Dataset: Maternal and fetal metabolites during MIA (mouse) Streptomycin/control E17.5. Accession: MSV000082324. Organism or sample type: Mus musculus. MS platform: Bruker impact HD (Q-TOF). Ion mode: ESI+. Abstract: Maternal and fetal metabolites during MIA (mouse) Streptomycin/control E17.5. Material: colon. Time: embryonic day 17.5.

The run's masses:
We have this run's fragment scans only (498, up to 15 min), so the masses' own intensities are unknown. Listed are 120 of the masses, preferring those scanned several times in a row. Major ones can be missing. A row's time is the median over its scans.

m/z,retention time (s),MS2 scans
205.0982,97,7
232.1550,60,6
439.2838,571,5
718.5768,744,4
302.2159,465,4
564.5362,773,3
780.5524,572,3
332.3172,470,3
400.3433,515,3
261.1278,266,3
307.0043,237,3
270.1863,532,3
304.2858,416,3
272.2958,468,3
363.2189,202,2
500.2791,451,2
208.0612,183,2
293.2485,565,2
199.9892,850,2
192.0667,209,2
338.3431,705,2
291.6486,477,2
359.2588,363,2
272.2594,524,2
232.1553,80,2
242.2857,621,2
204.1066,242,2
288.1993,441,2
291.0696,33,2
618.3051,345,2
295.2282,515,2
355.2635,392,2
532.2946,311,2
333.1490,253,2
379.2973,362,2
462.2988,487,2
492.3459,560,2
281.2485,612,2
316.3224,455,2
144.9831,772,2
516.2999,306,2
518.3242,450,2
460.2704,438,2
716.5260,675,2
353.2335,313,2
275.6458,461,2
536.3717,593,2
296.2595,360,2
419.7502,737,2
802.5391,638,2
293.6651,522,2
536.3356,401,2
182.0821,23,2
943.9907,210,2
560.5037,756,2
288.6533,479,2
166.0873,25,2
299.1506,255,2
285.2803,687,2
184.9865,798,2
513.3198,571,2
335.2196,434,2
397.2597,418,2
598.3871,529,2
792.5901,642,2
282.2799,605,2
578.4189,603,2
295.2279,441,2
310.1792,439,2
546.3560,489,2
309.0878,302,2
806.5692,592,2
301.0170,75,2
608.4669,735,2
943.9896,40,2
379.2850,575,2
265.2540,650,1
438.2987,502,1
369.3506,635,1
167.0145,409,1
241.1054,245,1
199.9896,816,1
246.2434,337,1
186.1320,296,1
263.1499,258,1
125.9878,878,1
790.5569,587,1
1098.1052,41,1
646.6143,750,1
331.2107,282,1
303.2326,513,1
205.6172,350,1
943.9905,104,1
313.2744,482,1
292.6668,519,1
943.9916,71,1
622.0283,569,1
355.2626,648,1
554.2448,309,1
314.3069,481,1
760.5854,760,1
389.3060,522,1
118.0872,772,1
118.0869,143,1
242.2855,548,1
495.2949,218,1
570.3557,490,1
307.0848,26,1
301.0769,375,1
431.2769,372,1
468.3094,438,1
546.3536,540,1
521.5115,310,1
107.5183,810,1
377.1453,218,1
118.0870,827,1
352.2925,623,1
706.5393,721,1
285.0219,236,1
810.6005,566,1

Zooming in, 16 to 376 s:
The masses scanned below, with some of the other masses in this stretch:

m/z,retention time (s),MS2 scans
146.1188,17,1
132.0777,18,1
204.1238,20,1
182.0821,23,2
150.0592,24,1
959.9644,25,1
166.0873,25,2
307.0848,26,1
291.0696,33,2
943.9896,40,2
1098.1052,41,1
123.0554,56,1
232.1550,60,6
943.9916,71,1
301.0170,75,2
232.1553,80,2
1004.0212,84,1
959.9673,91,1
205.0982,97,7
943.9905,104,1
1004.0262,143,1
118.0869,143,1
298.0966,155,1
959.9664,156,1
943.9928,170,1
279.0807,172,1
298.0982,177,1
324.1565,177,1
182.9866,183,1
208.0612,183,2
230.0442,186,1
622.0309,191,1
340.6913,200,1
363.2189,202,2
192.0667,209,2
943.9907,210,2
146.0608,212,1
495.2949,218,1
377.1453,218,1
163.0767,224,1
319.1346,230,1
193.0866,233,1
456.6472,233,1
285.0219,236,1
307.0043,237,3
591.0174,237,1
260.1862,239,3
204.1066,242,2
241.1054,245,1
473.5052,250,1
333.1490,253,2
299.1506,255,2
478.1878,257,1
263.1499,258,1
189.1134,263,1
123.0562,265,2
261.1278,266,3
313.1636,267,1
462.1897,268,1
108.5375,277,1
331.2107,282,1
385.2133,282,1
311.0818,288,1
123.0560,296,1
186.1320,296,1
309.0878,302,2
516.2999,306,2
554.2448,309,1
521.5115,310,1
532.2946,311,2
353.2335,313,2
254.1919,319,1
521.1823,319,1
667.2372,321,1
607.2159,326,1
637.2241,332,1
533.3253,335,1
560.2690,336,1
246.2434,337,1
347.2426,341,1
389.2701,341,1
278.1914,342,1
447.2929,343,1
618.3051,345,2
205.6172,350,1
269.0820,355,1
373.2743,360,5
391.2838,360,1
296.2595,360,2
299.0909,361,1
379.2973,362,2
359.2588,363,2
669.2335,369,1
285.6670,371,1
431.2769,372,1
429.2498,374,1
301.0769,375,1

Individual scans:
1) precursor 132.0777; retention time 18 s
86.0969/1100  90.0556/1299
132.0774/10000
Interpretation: Creatine, CN(CC(=O)O)C(=N)N; C4H9N3O2, [M+H]+. No standard was run.
Structure candidates for C4H9N3O2 [M+H]+, most likely first: Creatine, CN(CC(=O)O)C(=N)N, p=96% | something else, p=4%
Annotated peaks: 90.0556 C3H8NO2+ | 132.0774 C4H10N3O2+ precursor

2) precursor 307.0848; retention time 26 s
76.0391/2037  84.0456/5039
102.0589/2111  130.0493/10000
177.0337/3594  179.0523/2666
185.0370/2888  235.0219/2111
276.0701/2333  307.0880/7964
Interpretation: By mass alone: 84.0456 C4H6NO+, 76.0391 C2H6NO2+. Often a marker: 84.0456 (glutamate or glutamine fragment); isomers are possible.

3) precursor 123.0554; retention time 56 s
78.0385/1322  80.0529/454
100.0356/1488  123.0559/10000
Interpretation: Likely formula C6H6N2O ([M+H]+, ion C6H7N2O+).

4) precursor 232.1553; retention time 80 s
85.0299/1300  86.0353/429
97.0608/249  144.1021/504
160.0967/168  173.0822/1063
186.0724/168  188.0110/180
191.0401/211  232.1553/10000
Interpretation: CAR 4:0, C11H21NO4, [M+H]+; acylcarnitine by its class-specific fragments.
Annotated peaks: 85.0299 C4H5O2+ | 144.1021 C7H14NO2+ | 160.0967 C7H14NO3+ | 173.0822 C8H13O4+ | 232.1553 C11H22NO4+ precursor

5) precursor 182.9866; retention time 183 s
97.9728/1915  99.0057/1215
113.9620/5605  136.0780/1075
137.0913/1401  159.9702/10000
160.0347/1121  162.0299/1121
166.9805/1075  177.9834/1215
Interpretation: Reads as inorganic or metal-containing ion.

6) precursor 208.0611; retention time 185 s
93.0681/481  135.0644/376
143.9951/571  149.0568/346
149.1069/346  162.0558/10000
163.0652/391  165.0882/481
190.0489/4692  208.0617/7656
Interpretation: Likely formula C10H9NO4 ([M+H]+, ion C10H10NO4+). This scan alone may not settle the call.
Annotated peaks: 162.0558 C9H8NO2+ | 208.0617 C10H10NO4+ precursor

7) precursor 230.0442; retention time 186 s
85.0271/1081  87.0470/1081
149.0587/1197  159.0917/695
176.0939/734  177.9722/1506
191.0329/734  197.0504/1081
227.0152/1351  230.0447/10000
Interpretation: Appears at about the same time as scan 6, and together they fit one molecule, C10H9NO4, as [M+H]+ there and [M+Na]+ here. That would make the ion C10H9NNaO4+.

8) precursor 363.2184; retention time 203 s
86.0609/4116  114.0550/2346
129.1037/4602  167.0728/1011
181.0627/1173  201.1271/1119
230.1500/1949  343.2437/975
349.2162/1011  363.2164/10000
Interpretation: By mass alone: 129.1037 C6H13N2O+, 114.0550 C5H8NO2+, 86.0609 C4H8NO+.

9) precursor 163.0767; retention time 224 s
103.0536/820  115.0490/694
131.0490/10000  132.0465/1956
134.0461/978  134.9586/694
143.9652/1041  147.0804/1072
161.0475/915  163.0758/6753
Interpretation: Likely formula C10H10O2 ([M+H]+, ion C10H11O2+).
Annotated peaks: 131.0490 C9H7O+ | 163.0758 C10H11O2+ precursor

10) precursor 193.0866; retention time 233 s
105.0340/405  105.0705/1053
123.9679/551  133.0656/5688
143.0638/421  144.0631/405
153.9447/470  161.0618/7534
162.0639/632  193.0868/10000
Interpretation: The ion is C11H13O3+.
Annotated peaks: 105.0340 C7H5O+ | 105.0705 C8H9+ | 133.0656 C9H9O+ | 161.0618 C10H9O2+ | 193.0868 C11H13O3+ precursor

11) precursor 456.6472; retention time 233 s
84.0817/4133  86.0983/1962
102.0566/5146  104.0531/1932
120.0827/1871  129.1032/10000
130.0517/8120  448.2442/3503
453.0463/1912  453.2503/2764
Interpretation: By mass alone: 102.0566 C4H8NO2+, 84.0817 C5H10N+. Often a marker: 84.0817 (lysine or pipecolate immonium); isomers are possible.

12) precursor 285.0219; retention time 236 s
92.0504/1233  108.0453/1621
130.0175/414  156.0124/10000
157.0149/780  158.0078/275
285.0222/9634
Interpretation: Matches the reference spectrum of Sulfachloropyridazine. Formula C10H9ClN4O2S, ion [M+H]+, structure Nc1ccc(S(=O)(=O)Nc2ccc(Cl)nn2)cc1. Could also be Sulfaclozine (Nc1ccc(S(=O)(=O)Nc2cncc(Cl)n2)cc1).
Annotated peaks: 92.0504 C6H6N+ | 108.0453 C6H6NO+ | 130.0175 C4H5ClN3+ | 156.0124 C6H6NO2S+ | 285.0222 C10H10ClN4O2S+ precursor

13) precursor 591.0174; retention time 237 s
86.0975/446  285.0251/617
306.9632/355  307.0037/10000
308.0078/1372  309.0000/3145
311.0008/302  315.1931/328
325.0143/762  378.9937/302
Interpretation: Comes out with scan 12, and the two masses fit one molecule, C10H9ClN4O2S, as [M+H]+ there and [2M+Na]+ here. So this ion is probably C20H18Cl2N8NaO4S2+.
Annotated peaks: 86.0975 C5H12N+

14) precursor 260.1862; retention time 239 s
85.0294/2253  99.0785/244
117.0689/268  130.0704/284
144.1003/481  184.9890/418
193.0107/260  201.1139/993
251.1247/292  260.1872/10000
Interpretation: The ion is C13H26NO4+. Likely class: Fatty Acyls.
Annotated peaks: 85.0294 C4H5O2+ | 201.1139 C10H17O4+ | 260.1872 C13H26NO4+ precursor

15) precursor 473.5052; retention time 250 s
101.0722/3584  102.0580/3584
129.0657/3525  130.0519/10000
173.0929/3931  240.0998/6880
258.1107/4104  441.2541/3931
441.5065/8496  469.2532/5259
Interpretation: By mass alone: 101.0722 C4H9N2O+.

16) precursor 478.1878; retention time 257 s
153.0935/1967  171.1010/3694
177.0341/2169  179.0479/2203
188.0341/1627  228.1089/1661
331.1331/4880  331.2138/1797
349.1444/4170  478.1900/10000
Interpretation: Mass differences fit C5H7NO3 to 349.1444.

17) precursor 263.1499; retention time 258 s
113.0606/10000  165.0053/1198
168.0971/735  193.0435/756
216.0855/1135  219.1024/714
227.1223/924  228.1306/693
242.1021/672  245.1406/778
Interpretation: Tentative composition C12H23O6+.
Annotated peaks: 113.0606 C6H9O2+ | 245.1406 C12H21O5+

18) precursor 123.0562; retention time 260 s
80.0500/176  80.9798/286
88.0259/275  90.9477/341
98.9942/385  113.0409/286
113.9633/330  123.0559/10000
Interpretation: Tentative composition C6H7N2O+. This scan alone may not settle the call.

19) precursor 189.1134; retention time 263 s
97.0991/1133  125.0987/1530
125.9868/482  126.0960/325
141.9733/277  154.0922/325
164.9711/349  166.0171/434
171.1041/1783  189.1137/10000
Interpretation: Likely formula C9H16O4 ([M+H]+, ion C9H17O4+).

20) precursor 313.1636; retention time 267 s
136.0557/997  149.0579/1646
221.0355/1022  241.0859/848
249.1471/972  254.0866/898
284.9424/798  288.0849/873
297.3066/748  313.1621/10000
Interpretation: Mass differences fit CH2O2 + H2O to 249.1471.

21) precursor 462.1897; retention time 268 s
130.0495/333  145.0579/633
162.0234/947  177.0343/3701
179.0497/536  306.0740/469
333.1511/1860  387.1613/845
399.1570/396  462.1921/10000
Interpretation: Mass differences fit C2H5NO2 to 387.1613.

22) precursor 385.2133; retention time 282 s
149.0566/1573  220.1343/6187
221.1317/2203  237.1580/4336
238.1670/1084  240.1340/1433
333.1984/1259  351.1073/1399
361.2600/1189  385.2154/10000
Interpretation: Tentative composition C22H29N2O4+.

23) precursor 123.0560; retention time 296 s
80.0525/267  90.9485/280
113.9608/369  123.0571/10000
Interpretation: Tentative composition C6H7N2O+. The call may need more than this one scan.

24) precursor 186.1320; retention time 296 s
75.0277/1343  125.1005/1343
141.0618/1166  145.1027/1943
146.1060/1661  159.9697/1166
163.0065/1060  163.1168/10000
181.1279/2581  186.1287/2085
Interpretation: No annotation.

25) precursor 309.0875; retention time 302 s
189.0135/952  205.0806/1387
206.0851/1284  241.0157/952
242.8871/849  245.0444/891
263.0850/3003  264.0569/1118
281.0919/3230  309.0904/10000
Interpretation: Likely formula C17H12N2O4 ([M+H]+, ion C17H13N2O4+).

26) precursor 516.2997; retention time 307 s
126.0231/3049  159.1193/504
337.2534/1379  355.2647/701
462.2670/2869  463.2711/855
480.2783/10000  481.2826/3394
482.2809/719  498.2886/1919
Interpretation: taurohyocholic acid, C26H45NO7S, [M+H]+, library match (level 2). SMILES CC(CCC(=O)NCCS(=O)(=O)O)C1CCC2C3C(O)C(O)C4CC(O)CCC4(C)C3CCC12C.
Annotated peaks: 126.0231 C2H8NO3S+ | 337.2534 C24H33O+ | 355.2647 C24H35O2+ | 480.2783 C26H42NO5S+ | 498.2886 C26H44NO6S+

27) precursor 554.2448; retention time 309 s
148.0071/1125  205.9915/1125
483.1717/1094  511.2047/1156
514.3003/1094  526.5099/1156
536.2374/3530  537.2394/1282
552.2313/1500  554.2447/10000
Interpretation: Mass differences fit H2O to 536.2374.

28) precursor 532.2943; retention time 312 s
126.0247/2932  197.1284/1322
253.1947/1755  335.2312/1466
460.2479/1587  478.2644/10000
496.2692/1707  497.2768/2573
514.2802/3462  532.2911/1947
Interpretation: Tentative composition C26H46NO8S+. This ion alone may not settle the call.

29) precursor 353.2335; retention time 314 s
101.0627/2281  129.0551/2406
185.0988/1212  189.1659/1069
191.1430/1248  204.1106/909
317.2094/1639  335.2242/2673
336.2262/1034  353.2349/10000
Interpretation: The ion is C20H33O5+.

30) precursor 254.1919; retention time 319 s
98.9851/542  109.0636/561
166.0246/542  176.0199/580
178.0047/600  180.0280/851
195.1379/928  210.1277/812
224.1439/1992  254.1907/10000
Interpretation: Tentative composition C18H24N+. This scan alone may not settle the call.

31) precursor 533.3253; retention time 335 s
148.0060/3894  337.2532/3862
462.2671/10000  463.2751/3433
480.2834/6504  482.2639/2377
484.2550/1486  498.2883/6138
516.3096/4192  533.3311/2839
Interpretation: [M+NH4]+ of C26H45NO7S: Taurocholic acid, CC(CCC(=O)NCCS(=O)(=O)O)C1CCC2C3C(O)CC4CC(O)CCC4(C)C3CC(O)C12C, or an isomer much like it.
Structure candidates for C26H45NO7S [M+NH4]+, most likely first: Taurocholic acid, CC(CCC(=O)NCCS(=O)(=O)O)C1CCC2C3C(O)CC4CC(O)CCC4(C)C3CC(O)C12C, p=28% | CC1CC(O)CC2CC(O)C3C(CC(O)C4(C)C(C(C)CCC(=O)NCCS(=O)(=O)O)CCC34)C12, p=4% | CC(CCC(=O)O)C1CCC2C3C(O)CC4CC(O)CC(S(=O)(=O)CCN)C4(C)C3CC(O)C12C, p=4% | CC(CCC(=O)NCCS(=O)(=O)O)C1C(O)CC2C3C(O)CC4CC(O)CCC4(C)C3CCC21C, p=4% | something else, p=60%
Annotated peaks: 463.2751 C23H43O7S+ | 480.2834 C26H42NO5S+ | 498.2883 C26H44NO6S+ | 533.3311 C26H49N2O7S+ precursor

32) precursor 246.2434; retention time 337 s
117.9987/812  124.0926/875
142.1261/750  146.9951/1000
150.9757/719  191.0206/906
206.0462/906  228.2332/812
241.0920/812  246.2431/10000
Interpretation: Tentative composition C14H32NO2+.

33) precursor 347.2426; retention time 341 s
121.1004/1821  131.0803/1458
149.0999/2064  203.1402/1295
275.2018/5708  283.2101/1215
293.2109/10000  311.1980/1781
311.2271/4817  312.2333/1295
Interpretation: Tentative composition C18H35O6+.

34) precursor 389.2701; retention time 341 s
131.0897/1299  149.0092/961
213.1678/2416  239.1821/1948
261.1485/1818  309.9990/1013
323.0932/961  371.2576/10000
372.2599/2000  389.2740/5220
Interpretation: The ion is C24H37O4+.

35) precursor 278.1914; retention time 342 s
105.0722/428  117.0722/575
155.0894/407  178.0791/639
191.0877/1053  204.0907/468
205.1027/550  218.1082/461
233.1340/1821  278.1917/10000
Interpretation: The ion is C20H24N+. This scan alone may not settle the call.
Annotated peaks: 178.0791 C14H10+• | 191.0877 C15H11+ | 205.1027 C16H13+ | 233.1340 C18H17+ | 278.1917 C20H24N+ precursor

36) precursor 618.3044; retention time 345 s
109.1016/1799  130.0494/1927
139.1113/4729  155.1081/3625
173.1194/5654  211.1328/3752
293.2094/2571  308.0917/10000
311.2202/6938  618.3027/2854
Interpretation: By mass alone: 155.1081 C9H15O2+, 109.1016 C8H13+.

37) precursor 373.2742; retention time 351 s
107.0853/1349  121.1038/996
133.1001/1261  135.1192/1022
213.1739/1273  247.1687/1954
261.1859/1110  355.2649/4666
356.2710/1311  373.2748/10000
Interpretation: The ion is C24H37O3+.

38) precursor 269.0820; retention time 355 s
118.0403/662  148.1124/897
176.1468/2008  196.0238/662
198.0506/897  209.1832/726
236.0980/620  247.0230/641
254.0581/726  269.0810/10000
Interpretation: Tentative composition C16H13O4+.

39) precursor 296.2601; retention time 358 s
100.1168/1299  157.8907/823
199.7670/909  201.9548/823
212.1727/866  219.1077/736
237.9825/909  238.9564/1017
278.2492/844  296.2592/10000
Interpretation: Tentative composition C18H34NO2+.

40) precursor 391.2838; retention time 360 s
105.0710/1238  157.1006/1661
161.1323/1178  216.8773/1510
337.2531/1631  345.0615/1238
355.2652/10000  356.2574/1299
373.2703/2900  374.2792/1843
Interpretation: The ion is C24H39O4+.

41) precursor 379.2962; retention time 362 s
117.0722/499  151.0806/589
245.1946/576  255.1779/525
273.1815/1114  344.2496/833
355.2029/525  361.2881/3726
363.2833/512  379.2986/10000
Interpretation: Tentative composition C22H39N2O3+.

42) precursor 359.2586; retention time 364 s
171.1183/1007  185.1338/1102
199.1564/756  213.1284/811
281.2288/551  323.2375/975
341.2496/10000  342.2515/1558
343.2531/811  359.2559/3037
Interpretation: Likely formula C23H34O3 ([M+H]+, ion C23H35O3+). Likely class: Steroids and steroid derivatives.
Annotated peaks: 171.1183 C13H15+ | 185.1338 C14H17+ | 213.1284 C15H17O+ | 281.2288 C21H29+ | 323.2375 C23H31O+ | 341.2496 C23H33O2+

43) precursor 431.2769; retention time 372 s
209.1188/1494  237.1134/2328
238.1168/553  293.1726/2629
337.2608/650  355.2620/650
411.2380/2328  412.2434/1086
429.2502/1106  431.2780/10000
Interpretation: Not annotated.

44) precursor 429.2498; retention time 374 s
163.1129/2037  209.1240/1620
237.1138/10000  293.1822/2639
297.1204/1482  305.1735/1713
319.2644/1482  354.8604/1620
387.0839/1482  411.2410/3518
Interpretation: The ion is C22H37O8+. This scan alone may not settle the call. Much of the strong signal is not assigned to this ion.

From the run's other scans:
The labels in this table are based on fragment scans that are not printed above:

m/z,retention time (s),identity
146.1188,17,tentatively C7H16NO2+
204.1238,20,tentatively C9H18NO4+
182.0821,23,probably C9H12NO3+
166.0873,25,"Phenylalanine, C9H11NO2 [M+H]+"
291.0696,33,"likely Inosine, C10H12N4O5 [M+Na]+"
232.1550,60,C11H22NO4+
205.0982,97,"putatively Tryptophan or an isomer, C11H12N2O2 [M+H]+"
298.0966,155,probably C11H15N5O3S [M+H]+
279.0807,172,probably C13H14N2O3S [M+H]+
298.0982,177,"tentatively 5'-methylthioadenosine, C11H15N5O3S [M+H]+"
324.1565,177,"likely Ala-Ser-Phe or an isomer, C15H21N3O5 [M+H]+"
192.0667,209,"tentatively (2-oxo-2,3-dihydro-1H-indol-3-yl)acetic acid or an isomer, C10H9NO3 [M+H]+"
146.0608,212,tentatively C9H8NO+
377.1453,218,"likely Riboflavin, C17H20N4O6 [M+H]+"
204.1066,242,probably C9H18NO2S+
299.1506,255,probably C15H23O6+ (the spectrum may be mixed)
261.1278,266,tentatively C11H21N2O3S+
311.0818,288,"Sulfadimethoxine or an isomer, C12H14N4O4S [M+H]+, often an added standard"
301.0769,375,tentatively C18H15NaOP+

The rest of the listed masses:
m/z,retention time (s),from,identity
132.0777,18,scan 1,"Creatine, C4H9N3O2 [M+H]+"
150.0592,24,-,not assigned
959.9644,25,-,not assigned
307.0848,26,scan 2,not assigned
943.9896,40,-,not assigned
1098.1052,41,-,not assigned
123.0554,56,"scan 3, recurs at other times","probably C6H6N2O [M+H]+ (perhaps background, or a peak's tail)"
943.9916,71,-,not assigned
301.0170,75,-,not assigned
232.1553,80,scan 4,"CAR 4:0, C11H21NO4 [M+H]+"
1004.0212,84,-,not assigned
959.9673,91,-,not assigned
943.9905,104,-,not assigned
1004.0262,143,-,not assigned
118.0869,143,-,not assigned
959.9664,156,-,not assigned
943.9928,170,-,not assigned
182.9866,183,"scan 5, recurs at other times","probably an inorganic or metal-containing ion (perhaps background, or a peak's tail)"
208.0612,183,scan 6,probably C10H9NO4 [M+H]+
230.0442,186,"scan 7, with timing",probably [M+Na]+ of the molecule that gives 208.0612 (C10H9NO4)
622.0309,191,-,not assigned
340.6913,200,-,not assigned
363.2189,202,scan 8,not assigned
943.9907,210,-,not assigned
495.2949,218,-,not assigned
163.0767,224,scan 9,probably C10H10O2 [M+H]+
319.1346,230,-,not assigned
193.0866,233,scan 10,C11H13O3+
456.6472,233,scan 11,not assigned
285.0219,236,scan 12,"putatively Sulfachloropyridazine or an isomer, C10H9ClN4O2S [M+H]+, often an added standard"
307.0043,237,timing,"probably [M+Na]+ of the molecule that gives 285.0219 (putatively Sulfachloropyridazine or an isomer), often an added standard"
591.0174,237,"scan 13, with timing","probably [2M+Na]+ of the molecule that gives 285.0219 (putatively Sulfachloropyridazine or an isomer), often an added standard"
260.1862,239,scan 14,C13H26NO4+
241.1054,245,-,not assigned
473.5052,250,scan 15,not assigned
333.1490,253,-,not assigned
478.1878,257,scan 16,not assigned
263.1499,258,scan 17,tentatively C12H23O6+
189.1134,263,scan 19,probably C9H16O4 [M+H]+
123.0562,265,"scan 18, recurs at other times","tentatively C6H7N2O+ (perhaps background, or a peak's tail)"
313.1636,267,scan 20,not assigned
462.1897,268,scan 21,not assigned
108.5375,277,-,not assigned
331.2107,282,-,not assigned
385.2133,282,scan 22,tentatively C22H29N2O4+
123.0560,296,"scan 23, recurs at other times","tentatively C6H7N2O+ (perhaps background, or a peak's tail)"
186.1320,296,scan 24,not assigned
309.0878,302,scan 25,probably C17H12N2O4 [M+H]+
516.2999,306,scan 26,"putatively taurohyocholic acid, C26H45NO7S [M+H]+"
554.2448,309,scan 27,not assigned
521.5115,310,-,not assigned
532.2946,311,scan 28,tentatively C26H46NO8S+
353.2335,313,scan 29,probably C20H33O5+
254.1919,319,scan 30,tentatively C18H24N+
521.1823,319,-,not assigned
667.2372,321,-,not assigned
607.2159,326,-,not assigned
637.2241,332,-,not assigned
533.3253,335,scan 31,"Taurocholic acid or an isomer, C26H45NO7S [M+NH4]+"
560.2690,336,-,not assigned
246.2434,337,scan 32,tentatively C14H32NO2+
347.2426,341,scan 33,tentatively C18H35O6+
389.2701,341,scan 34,probably C24H37O4+
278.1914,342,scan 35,probably C20H24N+
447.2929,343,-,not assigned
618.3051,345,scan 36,not assigned
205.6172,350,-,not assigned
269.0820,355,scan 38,tentatively C16H13O4+
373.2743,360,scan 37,probably C24H37O3+
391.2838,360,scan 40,probably C24H39O4+
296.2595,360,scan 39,tentatively C18H34NO2+
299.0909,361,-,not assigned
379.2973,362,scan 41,tentatively C22H39N2O3+
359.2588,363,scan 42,probably C23H34O3 [M+H]+
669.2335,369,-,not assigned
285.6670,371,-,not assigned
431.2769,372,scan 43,not assigned
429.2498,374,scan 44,probably C22H37O8+ (the spectrum may be mixed)

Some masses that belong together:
- At 183 s, 2 masses probably come from one molecule, C10H9NO4: 208.0612 [M+H]+ and 230.0442 [M+Na]+.
- At 236 s, 3 masses probably come from one molecule, putatively Sulfachloropyridazine or an isomer (C10H9ClN4O2S), often an added standard: 285.0219 [M+H]+, 307.0043 [M+Na]+ and 591.0174 [2M+Na]+.